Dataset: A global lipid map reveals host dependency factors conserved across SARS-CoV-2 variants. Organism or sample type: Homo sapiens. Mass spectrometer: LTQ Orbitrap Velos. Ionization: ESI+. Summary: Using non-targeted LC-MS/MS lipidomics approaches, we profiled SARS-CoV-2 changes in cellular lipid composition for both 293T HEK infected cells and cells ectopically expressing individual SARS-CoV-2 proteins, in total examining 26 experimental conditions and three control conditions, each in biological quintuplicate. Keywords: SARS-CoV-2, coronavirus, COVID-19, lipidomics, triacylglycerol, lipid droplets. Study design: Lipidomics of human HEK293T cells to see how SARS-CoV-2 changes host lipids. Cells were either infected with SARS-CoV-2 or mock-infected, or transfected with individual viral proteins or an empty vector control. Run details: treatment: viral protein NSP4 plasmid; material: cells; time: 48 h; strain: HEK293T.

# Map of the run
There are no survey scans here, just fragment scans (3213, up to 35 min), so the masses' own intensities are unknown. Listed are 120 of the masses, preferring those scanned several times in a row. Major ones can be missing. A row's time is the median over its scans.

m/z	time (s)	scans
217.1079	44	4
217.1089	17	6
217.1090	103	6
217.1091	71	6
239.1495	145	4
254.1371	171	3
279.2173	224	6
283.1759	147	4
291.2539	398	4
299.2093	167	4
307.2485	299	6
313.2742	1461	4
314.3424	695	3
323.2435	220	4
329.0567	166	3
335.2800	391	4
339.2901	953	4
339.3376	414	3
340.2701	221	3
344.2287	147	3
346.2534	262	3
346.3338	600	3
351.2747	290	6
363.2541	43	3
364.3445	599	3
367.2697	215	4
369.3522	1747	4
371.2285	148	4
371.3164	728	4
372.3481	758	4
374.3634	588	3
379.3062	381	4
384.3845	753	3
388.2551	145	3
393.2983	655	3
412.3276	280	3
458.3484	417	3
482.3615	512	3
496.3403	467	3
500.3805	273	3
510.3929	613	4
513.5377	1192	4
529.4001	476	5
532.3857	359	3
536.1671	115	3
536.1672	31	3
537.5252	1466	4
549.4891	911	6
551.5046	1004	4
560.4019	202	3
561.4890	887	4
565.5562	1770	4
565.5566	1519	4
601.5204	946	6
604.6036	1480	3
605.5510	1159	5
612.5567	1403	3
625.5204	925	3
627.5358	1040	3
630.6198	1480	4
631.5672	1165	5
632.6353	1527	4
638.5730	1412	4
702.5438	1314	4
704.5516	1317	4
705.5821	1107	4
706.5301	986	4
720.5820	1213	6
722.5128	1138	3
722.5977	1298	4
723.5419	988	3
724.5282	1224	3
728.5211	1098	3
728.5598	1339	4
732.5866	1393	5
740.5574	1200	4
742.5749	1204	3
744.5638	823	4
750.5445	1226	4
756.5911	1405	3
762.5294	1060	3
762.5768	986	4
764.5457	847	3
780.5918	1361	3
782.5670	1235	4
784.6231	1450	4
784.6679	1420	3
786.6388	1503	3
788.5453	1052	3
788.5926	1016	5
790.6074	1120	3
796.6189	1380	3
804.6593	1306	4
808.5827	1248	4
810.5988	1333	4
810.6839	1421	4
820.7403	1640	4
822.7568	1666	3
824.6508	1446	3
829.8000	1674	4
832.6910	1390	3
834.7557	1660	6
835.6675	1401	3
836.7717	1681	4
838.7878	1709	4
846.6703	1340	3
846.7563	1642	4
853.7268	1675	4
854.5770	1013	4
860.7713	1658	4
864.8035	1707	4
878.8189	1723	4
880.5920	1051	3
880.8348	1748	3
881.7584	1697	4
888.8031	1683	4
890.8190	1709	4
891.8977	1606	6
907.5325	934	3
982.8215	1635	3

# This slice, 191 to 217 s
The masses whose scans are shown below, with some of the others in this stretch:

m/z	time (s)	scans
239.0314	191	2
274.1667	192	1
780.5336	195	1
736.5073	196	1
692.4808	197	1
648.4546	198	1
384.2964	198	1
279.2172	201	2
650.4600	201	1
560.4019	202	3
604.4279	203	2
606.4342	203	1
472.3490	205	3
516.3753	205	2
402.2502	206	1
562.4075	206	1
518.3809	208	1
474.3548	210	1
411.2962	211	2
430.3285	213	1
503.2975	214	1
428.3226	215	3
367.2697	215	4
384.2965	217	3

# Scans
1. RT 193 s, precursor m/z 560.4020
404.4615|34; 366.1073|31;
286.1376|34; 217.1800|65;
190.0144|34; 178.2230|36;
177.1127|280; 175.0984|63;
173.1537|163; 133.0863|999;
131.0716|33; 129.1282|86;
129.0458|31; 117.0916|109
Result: C26H58NO11+; most likely C26H54O11 as [M+NH4]+. No structure assigned.
Candidates for C26H54O11 [M+NH4]+, with the chance of each:
- CCCCCCOCCOCCOCCOCCOCCOCCOCCOCCOCCOCCO, p=45%
- CCC(C)CCOCCOCCOCCOCCOCCOCCOCCOCCOCCOCCO (in silico), p=5%
- not listed, p=50%
Fragment ions:
- m/z 117.0916 C6H13O2+
- m/z 129.1282 C8H17O+
- m/z 133.0863 C6H13O3+
- m/z 173.1537 C10H21O2+
- m/z 177.1127 C8H17O4+
- m/z 217.1800 C12H25O3+

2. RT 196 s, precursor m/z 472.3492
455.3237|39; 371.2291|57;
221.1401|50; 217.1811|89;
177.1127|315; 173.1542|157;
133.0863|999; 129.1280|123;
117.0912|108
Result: Tentatively CCCCCCOCCOCCOCCOCCOCCOCCOCCOCCO (C22H46O9, [M+NH4]+). Class: Organooxygen compounds.
Candidates for C22H46O9 [M+NH4]+, with the chance of each:
- CCCCCCOCCOCCOCCOCCOCCOCCOCCOCCO, p=65%
- CCC(C)CCOCCOCCOCCOCCOCCOCCOCCOCCO, p=8%
- not listed, p=27%
Fragment ions:
- m/z 117.0912 C6H13O2+
- m/z 129.1280 C8H17O+
- m/z 133.0863 C6H13O3+
- m/z 173.1542 C10H21O2+
- m/z 177.1127 C8H17O4+
- m/z 217.1811 C12H25O3+
- m/z 371.2291 C16H35O9+ (C6H15N lost)

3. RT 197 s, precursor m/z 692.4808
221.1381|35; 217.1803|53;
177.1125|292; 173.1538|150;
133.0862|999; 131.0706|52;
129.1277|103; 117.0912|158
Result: Fragments with one fitting formula: 173.1538 C10H21O2+, 133.0862 C6H13O3+, 131.0706 C6H11O3+, 129.1277 C8H17O+, 117.0912 C6H13O2+. No formula scored well. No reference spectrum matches.

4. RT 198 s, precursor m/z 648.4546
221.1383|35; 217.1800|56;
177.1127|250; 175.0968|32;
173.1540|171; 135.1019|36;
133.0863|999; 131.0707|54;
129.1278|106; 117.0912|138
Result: C30H66NO13+; most likely C30H62O13 as [M+NH4]+. No structure assigned. Class: Organooxygen compounds.
Candidates for C30H62O13 [M+NH4]+, with the chance of each:
- CCCCCCOCCOCCOCCOCCOCCOCCOCCOCCOCCOCCOCCOCCO, p=48%
- CCC(C)CCOCCOCCOCCOCCOCCOCCOCCOCCOCCOCCOCCOCCO (in silico), p=3%
- not listed, p=49%
Fragment ions:
- m/z 117.0912 C6H13O2+
- m/z 129.1278 C8H17O+
- m/z 131.0707 C6H11O3+
- m/z 133.0863 C6H13O3+
- m/z 173.1540 C10H21O2+
- m/z 177.1127 C8H17O4+
- m/z 217.1800 C12H25O3+

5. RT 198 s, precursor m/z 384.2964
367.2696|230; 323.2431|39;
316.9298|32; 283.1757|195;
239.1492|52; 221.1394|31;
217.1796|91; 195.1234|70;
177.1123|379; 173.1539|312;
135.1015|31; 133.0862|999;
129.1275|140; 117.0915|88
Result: C18H42NO7+; most likely C18H38O7 as [M+NH4]+. No structure assigned. Class: Organooxygen compounds.
Candidates for C18H38O7 [M+NH4]+, with the chance of each:
- CCCCCCOCCOCCOCCOCCOCCOCCO, p=43%
- CCC(C)CCOCCOCCOCCOCCOCCOCCO, p=8%
- not listed, p=49%
Fragment ions:
- m/z 117.0915 C6H13O2+
- m/z 129.1275 C8H17O+
- m/z 133.0862 C6H13O3+
- m/z 173.1539 C10H21O2+
- m/z 177.1123 C8H17O4+
- m/z 195.1234 C8H19O5+ (C10H23NO2 lost)
- m/z 239.1492 C10H23O6+ (C8H19NO lost)
- m/z 283.1757 C12H27O7+ (C6H15N lost)
- m/z 367.2696 C18H39O7+ (NH3 lost)

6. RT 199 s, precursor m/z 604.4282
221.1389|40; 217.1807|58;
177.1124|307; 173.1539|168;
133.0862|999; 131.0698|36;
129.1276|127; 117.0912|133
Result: C28H62NO12+; most likely C28H58O12 as [M+NH4]+. No structure assigned.
Candidates for C28H58O12 [M+NH4]+, with the chance of each:
- CCCCCCOCCOCCOCCOCCOCCOCCOCCOCCOCCOCCOCCO, p=47%
- CCC(C)CCOCCOCCOCCOCCOCCOCCOCCOCCOCCOCCOCCO (in silico), p=5%
- not listed, p=48%
Fragment ions:
- m/z 117.0912 C6H13O2+
- m/z 129.1276 C8H17O+
- m/z 133.0862 C6H13O3+
- m/z 173.1539 C10H21O2+
- m/z 177.1124 C8H17O4+
- m/z 217.1807 C12H25O3+

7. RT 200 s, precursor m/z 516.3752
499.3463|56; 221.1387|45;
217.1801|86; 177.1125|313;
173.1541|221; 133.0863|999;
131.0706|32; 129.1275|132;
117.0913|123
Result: Tentatively CCCCCCOCCOCCOCCOCCOCCOCCOCCOCCOCCO (C24H50O10, [M+NH4]+). Class: Organooxygen compounds.
Candidates for C24H50O10 [M+NH4]+, with the chance of each:
- CCCCCCOCCOCCOCCOCCOCCOCCOCCOCCOCCO, p=62%
- CCC(C)CCOCCOCCOCCOCCOCCOCCOCCOCCOCCO (in silico), p=3%
- not listed, p=35%
Fragment ions:
- m/z 117.0913 C6H13O2+
- m/z 129.1275 C8H17O+
- m/z 133.0863 C6H13O3+
- m/z 173.1541 C10H21O2+
- m/z 177.1125 C8H17O4+
- m/z 217.1801 C12H25O3+
- m/z 221.1387 C10H21O5+

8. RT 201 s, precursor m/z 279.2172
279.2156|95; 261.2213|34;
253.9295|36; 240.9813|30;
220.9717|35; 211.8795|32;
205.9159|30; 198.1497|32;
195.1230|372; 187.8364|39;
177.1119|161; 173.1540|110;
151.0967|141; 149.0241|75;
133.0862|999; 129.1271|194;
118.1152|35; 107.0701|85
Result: C14H31O5+; most likely C14H30O5 as [M+H]+. No structure assigned. Class: Organooxygen compounds.
Candidates for C14H30O5 [M+H]+, with the chance of each:
- 2-[2-[2-(2-hexoxyethoxy)ethoxy]ethoxy]ethanol, CCCCCCOCCOCCOCCOCCO (in silico), p=13%
- 2-[2-[2-[2-(3-methylpentoxy)ethoxy]ethoxy]ethoxy]ethanol, CCC(C)CCOCCOCCOCCOCCO, p=6%
- 2-[2-[2-[2-(4-methylpentoxy)ethoxy]ethoxy]ethoxy]ethanol, CC(C)CCCOCCOCCOCCOCCO, p=3%
- not listed, p=78%
Fragment ions:
- m/z 107.0701 C4H11O3+ (C10H20O2 lost)
- m/z 129.1271 C8H17O+ (C6H14O4 lost)
- m/z 133.0862 C6H13O3+ (C8H18O2 lost)
- m/z 151.0967 C6H15O4+ (C8H16O lost)
- m/z 173.1540 C10H21O2+ (C4H10O3 lost)
- m/z 177.1119 C8H17O4+ (C6H14O lost)
- m/z 195.1230 C8H19O5+ (C6H12 lost)
- m/z 279.2156 C14H31O5+ precursor

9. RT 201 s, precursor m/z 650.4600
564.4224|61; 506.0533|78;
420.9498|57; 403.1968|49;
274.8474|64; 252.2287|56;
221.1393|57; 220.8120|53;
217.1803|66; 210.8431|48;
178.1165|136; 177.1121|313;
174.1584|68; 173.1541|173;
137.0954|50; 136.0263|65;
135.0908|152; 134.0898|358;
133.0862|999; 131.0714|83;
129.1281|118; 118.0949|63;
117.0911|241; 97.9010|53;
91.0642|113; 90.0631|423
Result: Best ion formula, uncertain: C30H66NO13+. What was isolated is the M+2 isotope of that ion.

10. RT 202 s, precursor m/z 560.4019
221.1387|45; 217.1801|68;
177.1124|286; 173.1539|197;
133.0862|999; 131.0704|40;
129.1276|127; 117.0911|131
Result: C26H58NO11+; most likely C26H54O11 as [M+NH4]+. No structure assigned. Class: Organooxygen compounds.
Candidates for C26H54O11 [M+NH4]+, with the chance of each:
- CCCCCCOCCOCCOCCOCCOCCOCCOCCOCCOCCOCCO, p=45%
- CCC(C)CCOCCOCCOCCOCCOCCOCCOCCOCCOCCOCCO (in silico), p=5%
- not listed, p=50%
Fragment ions:
- m/z 117.0911 C6H13O2+
- m/z 129.1276 C8H17O+
- m/z 133.0862 C6H13O3+
- m/z 173.1539 C10H21O2+
- m/z 177.1124 C8H17O4+
- m/z 217.1801 C12H25O3+
- m/z 221.1387 C10H21O5+

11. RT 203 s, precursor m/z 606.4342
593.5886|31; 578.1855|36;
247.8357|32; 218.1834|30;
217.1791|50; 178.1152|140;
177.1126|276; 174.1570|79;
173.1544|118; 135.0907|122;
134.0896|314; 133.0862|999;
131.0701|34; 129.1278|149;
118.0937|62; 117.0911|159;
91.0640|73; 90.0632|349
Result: C28H62NO12+; most likely C28H58O12 as [M+NH4]+. No structure assigned. Class: Organooxygen compounds. What was isolated is the M+2 isotope of that ion.

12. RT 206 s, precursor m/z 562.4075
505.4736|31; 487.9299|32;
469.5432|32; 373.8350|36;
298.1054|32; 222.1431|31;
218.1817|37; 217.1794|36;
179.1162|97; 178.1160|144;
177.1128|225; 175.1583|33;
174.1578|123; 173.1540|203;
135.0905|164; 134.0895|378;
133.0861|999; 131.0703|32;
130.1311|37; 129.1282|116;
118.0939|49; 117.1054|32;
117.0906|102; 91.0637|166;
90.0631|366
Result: Fragments with one fitting formula: 173.1540 C10H21O2+, 133.0861 C6H13O3+, 129.1282 C8H17O+. No formula scored well. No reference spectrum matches.

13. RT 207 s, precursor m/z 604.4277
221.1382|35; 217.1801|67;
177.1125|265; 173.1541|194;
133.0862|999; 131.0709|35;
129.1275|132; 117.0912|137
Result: C28H62NO12+; most likely C28H58O12 as [M+NH4]+. No structure assigned. Class: Organooxygen compounds.
Candidates for C28H58O12 [M+NH4]+, with the chance of each:
- CCCCCCOCCOCCOCCOCCOCCOCCOCCOCCOCCOCCOCCO, p=47%
- CCC(C)CCOCCOCCOCCOCCOCCOCCOCCOCCOCCOCCOCCO (in silico), p=5%
- not listed, p=48%
Fragment ions:
- m/z 117.0912 C6H13O2+
- m/z 129.1275 C8H17O+
- m/z 133.0862 C6H13O3+
- m/z 173.1541 C10H21O2+
- m/z 177.1125 C8H17O4+
- m/z 217.1801 C12H25O3+

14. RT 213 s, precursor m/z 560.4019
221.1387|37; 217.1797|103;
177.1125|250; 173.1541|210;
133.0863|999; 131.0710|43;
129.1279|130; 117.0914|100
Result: C26H58NO11+; most likely C26H54O11 as [M+NH4]+. No structure assigned.
Candidates for C26H54O11 [M+NH4]+, with the chance of each:
- CCCCCCOCCOCCOCCOCCOCCOCCOCCOCCOCCOCCO, p=45%
- CCC(C)CCOCCOCCOCCOCCOCCOCCOCCOCCOCCOCCO (in silico), p=5%
- not listed, p=50%
Fragment ions:
- m/z 117.0914 C6H13O2+
- m/z 129.1279 C8H17O+
- m/z 131.0710 C6H11O3+
- m/z 133.0863 C6H13O3+
- m/z 173.1541 C10H21O2+
- m/z 177.1125 C8H17O4+
- m/z 217.1797 C12H25O3+

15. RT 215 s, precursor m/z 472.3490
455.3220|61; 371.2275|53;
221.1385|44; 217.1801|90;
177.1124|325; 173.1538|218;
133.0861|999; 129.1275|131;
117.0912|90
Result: Tentatively CCCCCCOCCOCCOCCOCCOCCOCCOCCOCCO (C22H46O9, [M+NH4]+). Class: Organooxygen compounds.
Candidates for C22H46O9 [M+NH4]+, with the chance of each:
- CCCCCCOCCOCCOCCOCCOCCOCCOCCOCCO, p=66%
- CCC(C)CCOCCOCCOCCOCCOCCOCCOCCOCCO, p=8%
- not listed, p=26%
Fragment ions:
- m/z 117.0912 C6H13O2+
- m/z 129.1275 C8H17O+
- m/z 133.0861 C6H13O3+
- m/z 173.1538 C10H21O2+
- m/z 177.1124 C8H17O4+
- m/z 217.1801 C12H25O3+
- m/z 221.1385 C10H21O5+
- m/z 371.2275 C16H35O9+ (C6H15N lost)
- m/z 455.3220 C22H47O9+ (NH3 lost)

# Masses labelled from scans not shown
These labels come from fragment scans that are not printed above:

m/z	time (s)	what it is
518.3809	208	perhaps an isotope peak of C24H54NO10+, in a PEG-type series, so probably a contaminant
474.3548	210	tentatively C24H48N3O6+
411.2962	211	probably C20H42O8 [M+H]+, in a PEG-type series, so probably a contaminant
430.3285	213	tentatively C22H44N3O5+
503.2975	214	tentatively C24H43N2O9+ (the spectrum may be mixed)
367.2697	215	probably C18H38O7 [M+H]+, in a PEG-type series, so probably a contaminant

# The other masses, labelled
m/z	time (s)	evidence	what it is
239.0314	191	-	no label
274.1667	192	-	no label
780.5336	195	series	probably an ethoxylated polymer, one of a series with steps of C2H4O
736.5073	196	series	probably an ethoxylated polymer, one of a series with steps of C2H4O
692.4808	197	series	probably an ethoxylated polymer, one of a series with steps of C2H4O
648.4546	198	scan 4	probably C30H62O13 [M+NH4]+, in a PEG-type series, so probably a contaminant
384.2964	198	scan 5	probably C18H38O7 [M+NH4]+, in a PEG-type series, so probably a contaminant
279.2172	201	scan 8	probably C14H30O5 [M+H]+, in a PEG-type series, so probably a contaminant
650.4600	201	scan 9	perhaps an isotope peak of C30H66NO13+, in a PEG-type series, so probably a contaminant
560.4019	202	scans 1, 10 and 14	probably C26H54O11 [M+NH4]+, in a PEG-type series, so probably a contaminant
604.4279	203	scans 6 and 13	probably C28H58O12 [M+NH4]+, in a PEG-type series, so probably a contaminant
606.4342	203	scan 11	perhaps an isotope peak of C28H62NO12+, in a PEG-type series, so probably a contaminant
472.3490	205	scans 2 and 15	tentatively CCCCCCOCCOCCOCCOCCOCCOCCOCCOCCO, C22H46O9 [M+NH4]+, usually a lab contaminant
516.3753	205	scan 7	tentatively CCCCCCOCCOCCOCCOCCOCCOCCOCCOCCOCCO, C24H50O10 [M+NH4]+, usually a lab contaminant
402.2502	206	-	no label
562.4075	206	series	probably an ethoxylated polymer, one of a series with steps of C2H4O
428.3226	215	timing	probably [M+NH4]+ of the molecule that gives 411.2962 (C20H42O8), in a PEG-type series, so probably a contaminant
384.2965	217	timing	probably [M+NH4]+ of the molecule that gives 367.2697 (C18H38O7), in a PEG-type series, so probably a contaminant

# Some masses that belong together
- At 211 s, 2 masses probably come from one molecule, C20H42O8, in a PEG-type series, so probably a contaminant: 411.2962 [M+H]+ and 428.3226 [M+NH4]+.
- At 215 s, 2 masses probably come from one molecule, C18H38O7, in a PEG-type series, so probably a contaminant: 367.2697 [M+H]+ and 384.2965 [M+NH4]+.